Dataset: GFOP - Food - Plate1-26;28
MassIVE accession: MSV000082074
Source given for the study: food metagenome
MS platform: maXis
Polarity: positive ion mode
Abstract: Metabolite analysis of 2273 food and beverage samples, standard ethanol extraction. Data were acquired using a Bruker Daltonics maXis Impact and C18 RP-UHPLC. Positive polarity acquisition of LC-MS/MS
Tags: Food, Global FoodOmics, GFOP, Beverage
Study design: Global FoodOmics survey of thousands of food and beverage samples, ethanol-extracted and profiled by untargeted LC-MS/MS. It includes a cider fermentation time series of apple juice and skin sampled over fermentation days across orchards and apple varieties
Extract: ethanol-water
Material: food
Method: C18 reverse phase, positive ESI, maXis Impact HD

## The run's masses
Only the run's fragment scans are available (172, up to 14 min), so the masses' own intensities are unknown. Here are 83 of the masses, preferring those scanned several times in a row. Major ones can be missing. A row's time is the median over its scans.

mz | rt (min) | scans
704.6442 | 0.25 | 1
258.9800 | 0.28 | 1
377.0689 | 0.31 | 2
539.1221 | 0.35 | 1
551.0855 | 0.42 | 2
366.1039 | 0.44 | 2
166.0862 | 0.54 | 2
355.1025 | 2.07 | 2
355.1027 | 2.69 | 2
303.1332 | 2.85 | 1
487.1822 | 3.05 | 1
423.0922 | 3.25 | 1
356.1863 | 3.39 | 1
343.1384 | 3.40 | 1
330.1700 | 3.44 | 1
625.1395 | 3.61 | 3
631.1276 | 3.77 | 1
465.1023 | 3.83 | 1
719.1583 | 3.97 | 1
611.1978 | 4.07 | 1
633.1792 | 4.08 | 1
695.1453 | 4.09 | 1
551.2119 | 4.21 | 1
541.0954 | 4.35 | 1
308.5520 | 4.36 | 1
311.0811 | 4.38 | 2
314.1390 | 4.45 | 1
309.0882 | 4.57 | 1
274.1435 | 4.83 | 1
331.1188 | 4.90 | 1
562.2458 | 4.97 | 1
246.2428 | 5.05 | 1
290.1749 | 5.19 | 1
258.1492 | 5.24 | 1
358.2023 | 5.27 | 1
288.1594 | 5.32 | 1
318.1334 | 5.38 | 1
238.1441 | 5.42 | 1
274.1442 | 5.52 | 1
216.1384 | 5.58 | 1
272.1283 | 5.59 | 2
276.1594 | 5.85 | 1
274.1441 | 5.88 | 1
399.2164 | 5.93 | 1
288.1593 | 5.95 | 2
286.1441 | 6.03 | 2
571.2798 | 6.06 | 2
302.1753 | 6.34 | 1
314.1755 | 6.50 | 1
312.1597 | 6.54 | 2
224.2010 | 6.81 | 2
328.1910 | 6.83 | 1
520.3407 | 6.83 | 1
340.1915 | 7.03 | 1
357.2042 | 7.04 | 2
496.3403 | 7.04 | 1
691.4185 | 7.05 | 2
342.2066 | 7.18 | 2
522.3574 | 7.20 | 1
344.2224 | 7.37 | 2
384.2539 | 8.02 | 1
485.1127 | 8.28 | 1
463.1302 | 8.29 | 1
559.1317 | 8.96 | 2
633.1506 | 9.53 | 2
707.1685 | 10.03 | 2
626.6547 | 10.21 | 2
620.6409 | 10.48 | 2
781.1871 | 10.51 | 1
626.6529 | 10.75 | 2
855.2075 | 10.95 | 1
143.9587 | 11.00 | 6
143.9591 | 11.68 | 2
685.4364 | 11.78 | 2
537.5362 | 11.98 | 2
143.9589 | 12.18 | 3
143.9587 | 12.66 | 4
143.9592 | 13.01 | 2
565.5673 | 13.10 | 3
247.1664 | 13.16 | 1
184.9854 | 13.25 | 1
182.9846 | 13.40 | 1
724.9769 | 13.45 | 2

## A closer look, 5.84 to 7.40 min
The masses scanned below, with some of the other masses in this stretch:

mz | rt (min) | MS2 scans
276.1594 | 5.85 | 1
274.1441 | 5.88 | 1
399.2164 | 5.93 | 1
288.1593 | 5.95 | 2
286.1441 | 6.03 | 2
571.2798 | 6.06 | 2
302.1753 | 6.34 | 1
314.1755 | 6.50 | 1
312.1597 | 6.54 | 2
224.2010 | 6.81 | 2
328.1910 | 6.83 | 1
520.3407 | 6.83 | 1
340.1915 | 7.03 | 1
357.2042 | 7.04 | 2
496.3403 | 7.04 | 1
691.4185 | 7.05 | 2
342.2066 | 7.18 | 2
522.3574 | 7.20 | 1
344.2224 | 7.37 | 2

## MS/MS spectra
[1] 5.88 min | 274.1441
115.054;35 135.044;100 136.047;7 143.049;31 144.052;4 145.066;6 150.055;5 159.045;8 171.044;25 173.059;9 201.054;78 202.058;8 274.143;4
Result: Piperlonguminine, C16H19NO3, [M+H]+, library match (level 2). SMILES CC(C)CNC(=O)C=CC=Cc1ccc2c(c1)OCO2.
Peak formulas, by exact mass: 274.143: C16H20NO3+ (precursor) | 201.054: C12H9O3+ loss of C4H11N | 173.059: C11H9O2+ loss of C5H11NO | 171.044: C11H7O2+ loss of C5H13NO | 159.045: C10H7O2+ loss of C6H13NO | 150.055: C8H8NO2+ loss of C8H12O | 145.066: C10H9O+ loss of C6H11NO2 | 143.049: C10H7O+ loss of C6H13NO2 | 135.044: C8H7O2+ loss of C8H13NO | 115.054: C9H7+ loss of C7H13NO3

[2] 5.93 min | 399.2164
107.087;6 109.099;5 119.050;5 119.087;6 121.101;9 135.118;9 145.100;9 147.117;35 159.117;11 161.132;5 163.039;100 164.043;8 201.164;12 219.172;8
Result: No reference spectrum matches. No formula scored well. Low-mass fragments fit 159.117 C12H15+, 147.117 C11H15+, 121.101 C9H13+.

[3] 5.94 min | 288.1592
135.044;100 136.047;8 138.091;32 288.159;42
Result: Neutral formula C17H21NO3 ([M+H]+); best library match Piperanine, SMILES O=C(C=CCCc1ccc2c(c1)OCO2)N1CCCCC1. (Organoheterocyclic compounds > Benzodioxoles).
Peak formulas, by exact mass: 288.159: C17H22NO3+ (precursor) | 138.091: C8H12NO+ loss of C9H10O2 | 135.044: C8H7O2+ methylenedioxybenzyl or methoxybenzoyl

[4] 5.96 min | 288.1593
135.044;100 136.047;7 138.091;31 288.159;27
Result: [M+H]+ of Piperanine (C17H21NO3); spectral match. N1(C(=O)C=CCCc2ccc3c(c2)OCO3)CCCCC1. (Benzodioxoles).
Peak formulas, by exact mass: 288.159: C17H22NO3+ (precursor) | 138.091: C8H12NO+ loss of C9H10O2 | 135.044: C8H7O2+ methylenedioxybenzyl or methoxybenzoyl

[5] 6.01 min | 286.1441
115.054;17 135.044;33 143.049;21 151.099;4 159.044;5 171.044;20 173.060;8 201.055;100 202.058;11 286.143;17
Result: [M+H]+, C17H19NO3, O=C(C=CC=Cc1ccc2c(c1)OCO2)N1CCCCC1, Piperine [level 2]. Compound class: Alkaloids and derivatives.
Peak formulas, by exact mass: 286.143: C17H20NO3+ (precursor) | 201.055: C12H9O3+ loss of C5H11N | 173.060: C11H9O2+ loss of C6H11NO | 171.044: C11H7O2+ loss of C6H13NO | 159.044: C10H7O2+ loss of C7H13NO | 143.049: C10H7O+ loss of C7H13NO2 | 135.044: C8H7O2+ loss of C9H13NO | 115.054: C9H7+ loss of C8H13NO3

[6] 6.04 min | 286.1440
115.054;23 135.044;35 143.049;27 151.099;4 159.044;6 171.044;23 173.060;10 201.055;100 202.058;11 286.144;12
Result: [M+H]+ of Piperine (C17H19NO3); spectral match. O=C(C=CC=Cc1ccc2c(c1)OCO2)N1CCCCC1.
Peak formulas, by exact mass: 286.144: C17H20NO3+ (precursor) | 201.055: C12H9O3+ loss of C5H11N | 173.060: C11H9O2+ loss of C6H11NO | 171.044: C11H7O2+ loss of C6H13NO | 159.044: C10H7O2+ loss of C7H13NO | 143.049: C10H7O+ loss of C7H13NO2 | 135.044: C8H7O2+ loss of C9H13NO | 115.054: C9H7+ loss of C8H13NO3

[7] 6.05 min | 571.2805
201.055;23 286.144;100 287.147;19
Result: Comes out with scan 5, and together they fit one molecule, C17H19NO3, as [M+H]+ there and [2M+H]+ here. The ion is then C34H39N2O6+.
Peak formulas, by exact mass: 286.144: C17H20NO3+ | 201.055: C12H9O3+

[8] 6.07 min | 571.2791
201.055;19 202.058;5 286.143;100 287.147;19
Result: Elutes with scan 5, and together they fit one molecule, C17H19NO3, as [M+H]+ there and [2M+H]+ here. That would make the ion C34H39N2O6+.
Peak formulas, by exact mass: 286.143: C17H20NO3+ | 201.055: C12H9O3+

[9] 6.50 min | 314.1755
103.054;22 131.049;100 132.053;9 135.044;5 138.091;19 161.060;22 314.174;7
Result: Ion formula C19H24NO3+; adduct and structure open. (p = 1.00).
Peak formulas, by exact mass: 314.174: C19H24NO3+ (precursor) | 161.060: C10H9O2+ loss of C9H15NO | 138.091: C8H12NO+ loss of C11H12O2 | 135.044: C8H7O2+ loss of C11H17NO | 131.049: C9H7O+ loss of C10H17NO2 | 103.054: C8H7+

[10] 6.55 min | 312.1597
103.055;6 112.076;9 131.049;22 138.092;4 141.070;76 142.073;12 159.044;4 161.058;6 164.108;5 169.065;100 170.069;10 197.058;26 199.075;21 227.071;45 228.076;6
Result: Ion formula C19H22NO3+; adduct and structure open. (p = 1.00). Likely class: Benzodioxoles.
Peak formulas, by exact mass: 227.071: C14H11O3+ loss of C5H11N | 199.075: C13H11O2+ loss of C6H11NO | 169.065: C12H9O+ loss of C7H13NO2 | 159.044: C10H7O2+ loss of C9H15NO | 141.070: C11H9+ loss of C8H13NO3 | 138.092: C8H12NO+ loss of C11H10O2 | 131.049: C9H7O+ loss of C10H15NO2 | 112.076: C6H10NO+ | 103.055: C8H7+

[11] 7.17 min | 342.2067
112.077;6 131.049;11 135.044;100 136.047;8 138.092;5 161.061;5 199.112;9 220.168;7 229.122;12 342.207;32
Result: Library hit: Pipernonaline; C21H27NO3; [M+H]+; O=C(C=CCCCCC=Cc1ccc2c(c1)OCO2)N1CCCCC1. (Organoheterocyclic compounds / Benzodioxoles).
Peak formulas, by exact mass: 342.207: C21H28NO3+ (precursor) | 229.122: C15H17O2+ loss of C6H11NO | 199.112: C14H15O+ loss of C7H13NO2 | 138.092: C8H12NO+ | 135.044: C8H7O2+ | 131.049: C9H7O+ | 112.077: C6H10NO+

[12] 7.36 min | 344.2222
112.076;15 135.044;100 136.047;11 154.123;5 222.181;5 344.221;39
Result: Putatively Piperolein B (C21H29NO3, [M+H]+): O=C(CCCCCCC=Cc1ccc2c(c1)OCO2)N1CCCCC1. Class: Organoheterocyclic compounds / Benzodioxoles.
Peak formulas, by exact mass: 344.221: C21H30NO3+ (precursor) | 154.123: C9H16NO+ loss of C12H14O2 | 135.044: C8H7O2+ | 112.076: C6H10NO+

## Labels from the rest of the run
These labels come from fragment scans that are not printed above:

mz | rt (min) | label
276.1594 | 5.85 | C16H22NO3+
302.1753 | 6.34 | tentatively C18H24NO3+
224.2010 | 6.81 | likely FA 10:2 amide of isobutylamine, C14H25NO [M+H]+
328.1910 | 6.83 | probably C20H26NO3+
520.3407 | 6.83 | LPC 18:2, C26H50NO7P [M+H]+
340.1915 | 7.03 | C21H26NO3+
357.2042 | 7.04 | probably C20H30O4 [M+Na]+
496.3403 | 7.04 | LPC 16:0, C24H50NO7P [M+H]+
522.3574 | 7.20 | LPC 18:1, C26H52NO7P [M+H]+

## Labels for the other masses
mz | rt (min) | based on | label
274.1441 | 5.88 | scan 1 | putatively Piperlonguminine, C16H19NO3 [M+H]+
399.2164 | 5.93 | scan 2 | unassigned
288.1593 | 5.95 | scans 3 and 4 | putatively Piperanine, C17H21NO3 [M+H]+
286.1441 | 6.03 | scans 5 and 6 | putatively Piperine, C17H19NO3 [M+H]+
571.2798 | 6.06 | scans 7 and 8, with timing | probably [2M+H]+ of the molecule that gives 286.1441 (putatively Piperine)
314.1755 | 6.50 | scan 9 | C19H24NO3+
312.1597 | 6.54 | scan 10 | C19H22NO3+
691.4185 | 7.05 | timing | probably [2M+Na]+ of the molecule that gives 357.2042 (C20H30O4)
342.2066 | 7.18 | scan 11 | putatively Pipernonaline, C21H27NO3 [M+H]+
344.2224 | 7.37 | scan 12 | putatively Piperolein B, C21H29NO3 [M+H]+

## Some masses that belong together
- At 6.03 min, 2 masses probably come from one molecule, putatively Piperine (C17H19NO3): 286.1441 [M+H]+ and 571.2798 [2M+H]+.
- At 7.04 min, 2 masses probably come from one molecule, C20H30O4: 357.2042 [M+Na]+ and 691.4185 [2M+Na]+.